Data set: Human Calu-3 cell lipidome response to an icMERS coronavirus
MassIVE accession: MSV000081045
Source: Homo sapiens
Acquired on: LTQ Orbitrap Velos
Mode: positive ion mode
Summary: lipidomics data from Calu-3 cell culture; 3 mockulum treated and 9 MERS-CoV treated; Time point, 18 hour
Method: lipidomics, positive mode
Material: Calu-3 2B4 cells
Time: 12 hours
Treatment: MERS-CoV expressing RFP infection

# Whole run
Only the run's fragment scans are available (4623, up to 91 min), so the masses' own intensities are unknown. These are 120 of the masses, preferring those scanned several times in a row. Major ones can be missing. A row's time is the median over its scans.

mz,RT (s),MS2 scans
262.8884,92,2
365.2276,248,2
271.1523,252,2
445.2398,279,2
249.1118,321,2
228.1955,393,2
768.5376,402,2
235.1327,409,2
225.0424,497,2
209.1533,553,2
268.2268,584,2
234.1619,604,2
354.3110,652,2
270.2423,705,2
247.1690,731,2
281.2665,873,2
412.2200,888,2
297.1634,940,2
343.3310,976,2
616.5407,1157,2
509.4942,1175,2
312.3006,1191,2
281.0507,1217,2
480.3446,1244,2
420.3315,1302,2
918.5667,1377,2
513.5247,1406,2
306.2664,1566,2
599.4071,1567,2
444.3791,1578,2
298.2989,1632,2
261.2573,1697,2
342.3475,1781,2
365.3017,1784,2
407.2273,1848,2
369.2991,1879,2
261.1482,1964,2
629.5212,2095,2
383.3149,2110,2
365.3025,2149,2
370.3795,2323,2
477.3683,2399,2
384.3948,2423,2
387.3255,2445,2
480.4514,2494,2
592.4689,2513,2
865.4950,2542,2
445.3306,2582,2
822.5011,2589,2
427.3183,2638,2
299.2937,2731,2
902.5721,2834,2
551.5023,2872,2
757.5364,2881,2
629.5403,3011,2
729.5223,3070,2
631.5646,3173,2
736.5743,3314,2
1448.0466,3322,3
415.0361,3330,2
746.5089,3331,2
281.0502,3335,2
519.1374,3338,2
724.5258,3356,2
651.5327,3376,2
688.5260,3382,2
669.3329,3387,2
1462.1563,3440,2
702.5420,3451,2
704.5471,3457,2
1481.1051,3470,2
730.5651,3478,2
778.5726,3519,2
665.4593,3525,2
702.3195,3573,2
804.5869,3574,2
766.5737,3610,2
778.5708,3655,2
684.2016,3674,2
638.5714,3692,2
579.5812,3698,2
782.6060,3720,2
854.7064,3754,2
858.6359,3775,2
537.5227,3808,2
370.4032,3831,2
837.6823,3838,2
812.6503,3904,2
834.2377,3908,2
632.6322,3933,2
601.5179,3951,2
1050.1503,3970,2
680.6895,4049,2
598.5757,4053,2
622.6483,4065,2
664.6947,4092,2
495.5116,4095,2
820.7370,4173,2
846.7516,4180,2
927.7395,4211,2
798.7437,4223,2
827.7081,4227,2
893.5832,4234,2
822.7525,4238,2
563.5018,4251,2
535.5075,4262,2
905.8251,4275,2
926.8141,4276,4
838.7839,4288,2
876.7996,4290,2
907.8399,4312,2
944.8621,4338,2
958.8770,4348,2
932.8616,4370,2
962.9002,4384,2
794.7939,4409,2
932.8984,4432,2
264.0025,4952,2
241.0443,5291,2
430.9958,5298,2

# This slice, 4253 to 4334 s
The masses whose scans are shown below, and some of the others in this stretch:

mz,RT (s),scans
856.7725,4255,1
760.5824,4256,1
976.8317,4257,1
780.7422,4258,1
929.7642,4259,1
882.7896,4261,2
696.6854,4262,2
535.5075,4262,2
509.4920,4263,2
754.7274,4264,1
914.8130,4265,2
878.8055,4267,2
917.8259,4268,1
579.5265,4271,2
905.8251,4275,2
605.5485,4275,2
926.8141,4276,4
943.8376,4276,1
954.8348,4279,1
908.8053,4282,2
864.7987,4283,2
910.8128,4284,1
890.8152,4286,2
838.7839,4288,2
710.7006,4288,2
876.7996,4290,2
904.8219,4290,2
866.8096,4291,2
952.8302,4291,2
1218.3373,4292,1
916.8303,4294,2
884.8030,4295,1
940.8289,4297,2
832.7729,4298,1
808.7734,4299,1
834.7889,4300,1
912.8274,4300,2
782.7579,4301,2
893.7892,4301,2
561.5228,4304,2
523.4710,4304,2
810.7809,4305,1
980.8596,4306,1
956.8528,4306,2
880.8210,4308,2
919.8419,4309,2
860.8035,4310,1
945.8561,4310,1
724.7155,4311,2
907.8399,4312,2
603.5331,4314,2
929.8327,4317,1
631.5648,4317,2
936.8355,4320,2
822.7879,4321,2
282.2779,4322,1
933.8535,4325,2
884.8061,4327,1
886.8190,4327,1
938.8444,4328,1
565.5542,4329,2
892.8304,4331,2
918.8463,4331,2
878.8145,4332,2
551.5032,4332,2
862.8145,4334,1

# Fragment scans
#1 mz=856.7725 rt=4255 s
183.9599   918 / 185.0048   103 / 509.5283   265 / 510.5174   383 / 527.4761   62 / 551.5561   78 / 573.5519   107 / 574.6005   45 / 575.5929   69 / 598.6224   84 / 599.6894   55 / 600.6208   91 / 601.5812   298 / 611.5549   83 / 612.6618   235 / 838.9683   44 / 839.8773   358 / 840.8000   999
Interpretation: Tentative composition C55H102NO5+. A better scan would help confirm this. Much of the strong signal is not assigned to this ion.

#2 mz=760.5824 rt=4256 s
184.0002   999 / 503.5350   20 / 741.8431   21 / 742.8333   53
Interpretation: Probably PC 34:1, C42H82NO8P, as [M+H]+.
Annotated peaks:
  184.0002 C3H7NO6P+

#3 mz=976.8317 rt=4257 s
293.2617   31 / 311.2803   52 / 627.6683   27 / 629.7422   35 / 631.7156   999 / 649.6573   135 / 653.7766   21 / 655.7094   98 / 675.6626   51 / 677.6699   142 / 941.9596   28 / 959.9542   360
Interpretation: The ion is C63H110NO6+. A better scan would help confirm this.

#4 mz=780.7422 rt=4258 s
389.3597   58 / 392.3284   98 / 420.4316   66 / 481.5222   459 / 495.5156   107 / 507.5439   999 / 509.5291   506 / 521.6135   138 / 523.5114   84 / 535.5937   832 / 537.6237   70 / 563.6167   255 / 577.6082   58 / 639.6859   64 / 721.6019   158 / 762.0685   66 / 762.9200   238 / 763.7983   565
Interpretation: Tentative composition C49H98NO5+.

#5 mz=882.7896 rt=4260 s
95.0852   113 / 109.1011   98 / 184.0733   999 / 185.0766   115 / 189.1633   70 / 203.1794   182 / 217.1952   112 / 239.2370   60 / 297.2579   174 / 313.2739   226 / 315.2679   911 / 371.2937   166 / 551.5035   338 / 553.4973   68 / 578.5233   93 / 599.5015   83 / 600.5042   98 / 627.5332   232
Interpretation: Low-mass fragments fit 109.1011 C8H13+, 95.0852 C7H11+.

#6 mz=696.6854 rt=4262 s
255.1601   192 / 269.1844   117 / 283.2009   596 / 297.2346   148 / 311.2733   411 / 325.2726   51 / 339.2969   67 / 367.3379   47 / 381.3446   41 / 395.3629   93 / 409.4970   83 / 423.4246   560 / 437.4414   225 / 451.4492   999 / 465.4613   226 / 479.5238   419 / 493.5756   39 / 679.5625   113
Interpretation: Likely formula C44H86O4 ([M+NH4]+, ion C44H90NO4+).

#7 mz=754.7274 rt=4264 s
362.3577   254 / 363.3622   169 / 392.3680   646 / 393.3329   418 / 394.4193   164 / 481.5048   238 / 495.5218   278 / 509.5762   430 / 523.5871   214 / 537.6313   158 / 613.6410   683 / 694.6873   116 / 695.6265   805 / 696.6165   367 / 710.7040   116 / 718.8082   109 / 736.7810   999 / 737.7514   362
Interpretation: Tentative composition C47H96NO5+. A better scan would help confirm this.

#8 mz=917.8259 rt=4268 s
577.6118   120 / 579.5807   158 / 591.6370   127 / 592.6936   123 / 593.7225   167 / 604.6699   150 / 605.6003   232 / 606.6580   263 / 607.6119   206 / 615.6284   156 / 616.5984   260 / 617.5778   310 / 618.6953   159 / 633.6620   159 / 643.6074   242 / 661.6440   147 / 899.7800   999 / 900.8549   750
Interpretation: Tentative composition C57H109N2O6+. A better scan would help confirm this.

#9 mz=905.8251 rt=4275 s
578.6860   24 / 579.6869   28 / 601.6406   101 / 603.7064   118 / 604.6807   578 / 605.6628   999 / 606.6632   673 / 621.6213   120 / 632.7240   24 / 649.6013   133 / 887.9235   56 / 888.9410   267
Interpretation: Tentative composition C56H109N2O6+. Another ion of the same compound would help confirm this.

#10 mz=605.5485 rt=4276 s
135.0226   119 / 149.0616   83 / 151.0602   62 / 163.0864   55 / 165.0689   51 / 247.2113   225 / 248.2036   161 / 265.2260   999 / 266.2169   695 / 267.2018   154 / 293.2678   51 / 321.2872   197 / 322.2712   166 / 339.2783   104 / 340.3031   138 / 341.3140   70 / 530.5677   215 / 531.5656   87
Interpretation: The ion is C39H73O4+. A better scan would help confirm this. Much of the strong signal is not assigned to this ion.

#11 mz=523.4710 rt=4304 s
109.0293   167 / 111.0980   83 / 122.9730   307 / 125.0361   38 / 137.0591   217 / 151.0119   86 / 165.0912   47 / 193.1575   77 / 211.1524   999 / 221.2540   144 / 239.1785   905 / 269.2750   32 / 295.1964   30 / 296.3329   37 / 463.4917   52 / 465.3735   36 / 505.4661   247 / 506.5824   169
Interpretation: The ion is C33H63O4+. A better scan would help confirm this.

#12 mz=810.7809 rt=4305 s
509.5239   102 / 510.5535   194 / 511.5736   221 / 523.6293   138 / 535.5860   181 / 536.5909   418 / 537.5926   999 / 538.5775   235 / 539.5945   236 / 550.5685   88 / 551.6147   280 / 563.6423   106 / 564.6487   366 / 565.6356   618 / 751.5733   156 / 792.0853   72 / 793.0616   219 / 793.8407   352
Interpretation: Tentative composition C51H102NO5+. The selected precursor is its M+2 isotope peak.

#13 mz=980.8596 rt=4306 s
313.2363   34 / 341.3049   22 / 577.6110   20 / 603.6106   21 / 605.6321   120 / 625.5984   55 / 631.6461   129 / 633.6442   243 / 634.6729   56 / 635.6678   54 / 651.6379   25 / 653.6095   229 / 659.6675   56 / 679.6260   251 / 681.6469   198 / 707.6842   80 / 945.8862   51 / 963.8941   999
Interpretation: Tentative composition C63H114NO6+. A better scan would help confirm this.

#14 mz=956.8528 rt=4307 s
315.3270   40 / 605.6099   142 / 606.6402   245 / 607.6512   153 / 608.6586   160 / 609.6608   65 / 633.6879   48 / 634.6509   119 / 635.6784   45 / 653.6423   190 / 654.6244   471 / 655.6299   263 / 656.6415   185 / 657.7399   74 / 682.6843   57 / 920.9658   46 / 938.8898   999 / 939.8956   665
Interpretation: Tentative composition C61H112NO6+. The selected precursor is its M+2 isotope peak.

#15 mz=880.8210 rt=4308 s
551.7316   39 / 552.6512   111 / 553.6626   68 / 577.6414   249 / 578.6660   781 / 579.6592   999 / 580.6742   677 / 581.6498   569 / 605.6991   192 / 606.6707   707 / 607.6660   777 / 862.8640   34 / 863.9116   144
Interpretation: Tentative composition C55H108NO6+. The selected precursor is its M+2 isotope peak.

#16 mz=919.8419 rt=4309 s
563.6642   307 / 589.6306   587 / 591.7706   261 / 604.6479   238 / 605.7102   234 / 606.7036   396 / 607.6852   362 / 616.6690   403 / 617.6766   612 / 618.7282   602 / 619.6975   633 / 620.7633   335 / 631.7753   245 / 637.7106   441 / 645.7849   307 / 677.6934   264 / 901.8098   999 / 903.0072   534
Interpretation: Tentative composition C57H111N2O6+. Another ion of the same compound would help confirm this.

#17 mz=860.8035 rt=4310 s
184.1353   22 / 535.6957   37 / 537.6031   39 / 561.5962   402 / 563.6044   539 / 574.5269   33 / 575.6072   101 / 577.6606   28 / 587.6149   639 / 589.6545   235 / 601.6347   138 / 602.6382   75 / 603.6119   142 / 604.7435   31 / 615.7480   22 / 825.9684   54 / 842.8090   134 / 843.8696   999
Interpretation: Tentative composition C55H106NO5+.

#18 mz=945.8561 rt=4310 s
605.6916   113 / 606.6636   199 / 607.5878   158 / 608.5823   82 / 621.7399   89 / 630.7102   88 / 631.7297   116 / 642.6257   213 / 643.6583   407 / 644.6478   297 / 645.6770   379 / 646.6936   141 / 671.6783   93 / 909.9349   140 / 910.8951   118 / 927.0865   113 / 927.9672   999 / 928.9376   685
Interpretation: Tentative composition C59H113N2O6+. Another ion of the same compound would help confirm this.

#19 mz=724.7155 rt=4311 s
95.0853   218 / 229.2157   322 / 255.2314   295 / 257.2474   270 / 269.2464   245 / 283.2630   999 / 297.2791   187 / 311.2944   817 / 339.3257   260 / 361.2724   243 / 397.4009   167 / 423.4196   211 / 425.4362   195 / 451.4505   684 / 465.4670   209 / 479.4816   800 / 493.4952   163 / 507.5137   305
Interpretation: Tentative composition C46H94NO4+.
Annotated peaks:
  95.0853 C7H11+
  229.2157 C14H29O2+
  255.2314 C16H31O2+
  257.2474 C16H33O2+
  269.2464 C17H33O2+
  283.2630 C18H35O2+
  297.2791 C19H37O2+
  311.2944 C20H39O2+
  339.3257 C22H43O2+
  423.4196 C28H55O2+
  425.4362 C28H57O2+
  451.4505 C30H59O2+
  465.4670 C31H61O2+
  479.4816 C32H63O2+
  507.5137 C34H67O2+

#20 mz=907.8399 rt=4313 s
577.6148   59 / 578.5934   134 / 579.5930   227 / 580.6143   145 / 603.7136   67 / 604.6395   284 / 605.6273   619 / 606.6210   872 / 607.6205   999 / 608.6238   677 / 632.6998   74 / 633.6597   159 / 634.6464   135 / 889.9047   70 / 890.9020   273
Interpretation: Tentative composition C56H111N2O6+. Another ion of the same compound would help confirm this.

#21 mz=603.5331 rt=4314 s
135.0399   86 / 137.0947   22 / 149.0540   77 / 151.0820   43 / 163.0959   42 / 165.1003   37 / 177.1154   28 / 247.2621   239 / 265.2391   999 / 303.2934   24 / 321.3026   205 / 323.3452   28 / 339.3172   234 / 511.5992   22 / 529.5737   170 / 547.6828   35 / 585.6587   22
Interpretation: The ion is C39H71O4+. A better scan would help confirm this. Much of the strong signal is not assigned to this ion.

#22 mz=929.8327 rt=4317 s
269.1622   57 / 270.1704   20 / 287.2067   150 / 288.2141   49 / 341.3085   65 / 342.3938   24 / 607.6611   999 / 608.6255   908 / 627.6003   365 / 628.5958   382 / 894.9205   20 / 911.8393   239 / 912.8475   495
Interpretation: Tentative composition C59H110NO6+. The selected precursor is its M+1 isotope peak.

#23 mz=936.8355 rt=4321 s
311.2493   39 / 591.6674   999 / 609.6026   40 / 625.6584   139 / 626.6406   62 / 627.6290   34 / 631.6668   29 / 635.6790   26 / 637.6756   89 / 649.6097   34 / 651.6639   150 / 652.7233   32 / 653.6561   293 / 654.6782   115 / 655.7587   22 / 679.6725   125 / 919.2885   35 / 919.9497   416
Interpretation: Tentative composition C61H110NO5+. A better scan would help confirm this.
Annotated peaks:
  651.6639 C43H87O3+
  654.6782 C42H88NO3+
  679.6725 C48H87O+

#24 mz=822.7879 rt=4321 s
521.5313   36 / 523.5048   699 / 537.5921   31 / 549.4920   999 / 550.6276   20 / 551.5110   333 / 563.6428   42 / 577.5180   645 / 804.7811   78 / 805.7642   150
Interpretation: The ion is C52H104NO5+. Much of the strong signal is not assigned to this ion.

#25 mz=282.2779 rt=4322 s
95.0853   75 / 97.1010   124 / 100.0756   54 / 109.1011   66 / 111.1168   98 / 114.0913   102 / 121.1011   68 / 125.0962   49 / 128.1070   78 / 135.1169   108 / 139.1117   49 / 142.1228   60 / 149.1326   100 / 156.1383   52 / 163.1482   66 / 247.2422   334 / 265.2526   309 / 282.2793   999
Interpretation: A weak lead: FA 18:1 amide, C18H35NO, [M+H]+.
Annotated peaks:
  95.0853 C7H11+
  97.1010 C7H13+
  100.0756 C5H10NO+
  109.1011 C8H13+
  111.1168 C8H15+
  114.0913 C6H12NO+
  121.1011 C9H13+
  125.0962 C8H13O+
  128.1070 C7H14NO+
  135.1169 C10H15+
  139.1117 C9H15O+
  142.1228 C8H16NO+
  149.1326 C11H17+
  156.1383 C9H18NO+
  247.2422 C18H31+ loss of H2O + NH3
  265.2526 C18H33O+ loss of NH3
  282.2793 precursor

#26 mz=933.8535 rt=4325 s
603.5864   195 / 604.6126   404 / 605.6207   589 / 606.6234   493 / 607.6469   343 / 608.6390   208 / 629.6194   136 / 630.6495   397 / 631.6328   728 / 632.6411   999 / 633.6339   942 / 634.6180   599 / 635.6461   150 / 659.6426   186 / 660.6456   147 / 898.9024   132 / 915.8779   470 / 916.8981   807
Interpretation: Tentative composition C58H113N2O6+. A better scan would help confirm this.

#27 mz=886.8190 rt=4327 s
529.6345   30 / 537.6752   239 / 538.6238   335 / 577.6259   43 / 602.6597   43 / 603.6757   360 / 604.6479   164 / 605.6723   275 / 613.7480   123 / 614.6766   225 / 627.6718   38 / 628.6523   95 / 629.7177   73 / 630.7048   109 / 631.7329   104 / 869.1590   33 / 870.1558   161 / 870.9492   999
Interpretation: Tentative composition C57H108NO5+. A better scan would help confirm this.

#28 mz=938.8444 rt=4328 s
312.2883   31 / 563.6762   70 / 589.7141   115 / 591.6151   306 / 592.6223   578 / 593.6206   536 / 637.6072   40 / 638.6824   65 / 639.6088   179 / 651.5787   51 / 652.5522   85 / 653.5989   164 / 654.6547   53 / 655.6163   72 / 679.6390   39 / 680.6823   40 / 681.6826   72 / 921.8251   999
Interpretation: Tentative composition C61H110NO5+. The selected precursor is its M+2 isotope peak.

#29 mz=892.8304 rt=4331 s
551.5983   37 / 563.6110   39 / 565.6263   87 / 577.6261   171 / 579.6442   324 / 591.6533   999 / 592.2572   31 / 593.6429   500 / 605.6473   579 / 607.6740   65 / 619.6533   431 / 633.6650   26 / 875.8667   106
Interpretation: Tentative composition C56H110NO6+. A better scan would help confirm this.

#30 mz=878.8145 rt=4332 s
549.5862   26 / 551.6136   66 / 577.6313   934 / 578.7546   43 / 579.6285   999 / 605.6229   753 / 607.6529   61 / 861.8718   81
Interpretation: The ion is C55H108NO6+.

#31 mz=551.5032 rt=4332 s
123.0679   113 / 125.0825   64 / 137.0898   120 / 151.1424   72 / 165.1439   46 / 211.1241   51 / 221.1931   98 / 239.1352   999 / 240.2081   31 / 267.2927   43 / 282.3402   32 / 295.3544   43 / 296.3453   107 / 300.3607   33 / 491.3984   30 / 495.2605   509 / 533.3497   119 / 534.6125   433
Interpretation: The ion is C35H67O4+. A better scan would help confirm this.

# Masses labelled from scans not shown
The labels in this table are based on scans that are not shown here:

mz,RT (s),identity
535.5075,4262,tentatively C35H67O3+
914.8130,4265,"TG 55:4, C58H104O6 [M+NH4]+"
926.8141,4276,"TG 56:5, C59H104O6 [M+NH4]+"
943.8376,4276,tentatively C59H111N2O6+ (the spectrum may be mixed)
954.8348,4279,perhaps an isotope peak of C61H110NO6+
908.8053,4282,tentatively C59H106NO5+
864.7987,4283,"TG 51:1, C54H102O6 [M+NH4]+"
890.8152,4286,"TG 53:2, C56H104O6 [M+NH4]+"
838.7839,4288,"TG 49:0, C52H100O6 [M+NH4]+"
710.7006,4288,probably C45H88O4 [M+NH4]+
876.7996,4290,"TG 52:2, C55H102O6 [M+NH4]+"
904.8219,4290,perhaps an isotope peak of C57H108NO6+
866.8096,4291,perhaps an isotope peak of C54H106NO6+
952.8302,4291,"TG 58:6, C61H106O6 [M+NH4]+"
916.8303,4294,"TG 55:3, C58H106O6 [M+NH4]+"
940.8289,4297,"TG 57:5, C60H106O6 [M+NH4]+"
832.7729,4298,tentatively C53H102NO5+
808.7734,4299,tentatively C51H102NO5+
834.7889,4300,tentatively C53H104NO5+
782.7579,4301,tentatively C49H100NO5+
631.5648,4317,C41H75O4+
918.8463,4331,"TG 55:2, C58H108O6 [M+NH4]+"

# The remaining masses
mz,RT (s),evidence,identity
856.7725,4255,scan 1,tentatively C55H102NO5+ (the spectrum may be mixed)
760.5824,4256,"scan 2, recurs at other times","likely PC 34:1, C42H82NO8P [M+H]+ (perhaps background, or a peak's tail)"
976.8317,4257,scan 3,probably C63H110NO6+
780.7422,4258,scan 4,tentatively C49H98NO5+
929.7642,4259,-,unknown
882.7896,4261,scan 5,unknown
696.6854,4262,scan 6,probably C44H86O4 [M+NH4]+
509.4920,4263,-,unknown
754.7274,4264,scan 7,tentatively C47H96NO5+
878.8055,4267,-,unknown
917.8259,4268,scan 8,tentatively C57H109N2O6+
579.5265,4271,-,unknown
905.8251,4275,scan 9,tentatively C56H109N2O6+
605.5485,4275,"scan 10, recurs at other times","probably C39H73O4+ (the spectrum may be mixed) (perhaps background, or a peak's tail)"
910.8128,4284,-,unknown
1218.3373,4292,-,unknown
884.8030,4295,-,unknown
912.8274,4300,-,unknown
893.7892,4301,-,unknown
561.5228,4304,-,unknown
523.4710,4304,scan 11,probably C33H63O4+
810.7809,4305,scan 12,perhaps an isotope peak of C51H102NO5+
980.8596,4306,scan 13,tentatively C63H114NO6+
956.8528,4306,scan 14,perhaps an isotope peak of C61H112NO6+
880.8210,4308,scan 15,perhaps an isotope peak of C55H108NO6+
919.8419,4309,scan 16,tentatively C57H111N2O6+
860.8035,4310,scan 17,tentatively C55H106NO5+
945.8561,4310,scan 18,tentatively C59H113N2O6+
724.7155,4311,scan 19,tentatively C46H94NO4+
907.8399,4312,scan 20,tentatively C56H111N2O6+
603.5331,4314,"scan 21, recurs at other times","probably C39H71O4+ (the spectrum may be mixed) (perhaps background, or a peak's tail)"
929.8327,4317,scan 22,perhaps an isotope peak of C59H110NO6+
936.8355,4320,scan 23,tentatively C61H110NO5+
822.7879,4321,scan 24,probably C52H104NO5+ (the spectrum may be mixed)
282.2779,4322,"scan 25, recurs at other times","tentatively FA 18:1 amide, C18H35NO [M+H]+, usually a lab contaminant (perhaps background, or a peak's tail)"
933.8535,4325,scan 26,tentatively C58H113N2O6+
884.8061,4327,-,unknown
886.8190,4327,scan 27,tentatively C57H108NO5+
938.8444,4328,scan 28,perhaps an isotope peak of C61H110NO5+
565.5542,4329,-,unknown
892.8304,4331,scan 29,tentatively C56H110NO6+
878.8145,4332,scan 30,probably C55H108NO6+
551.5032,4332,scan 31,probably C35H67O4+
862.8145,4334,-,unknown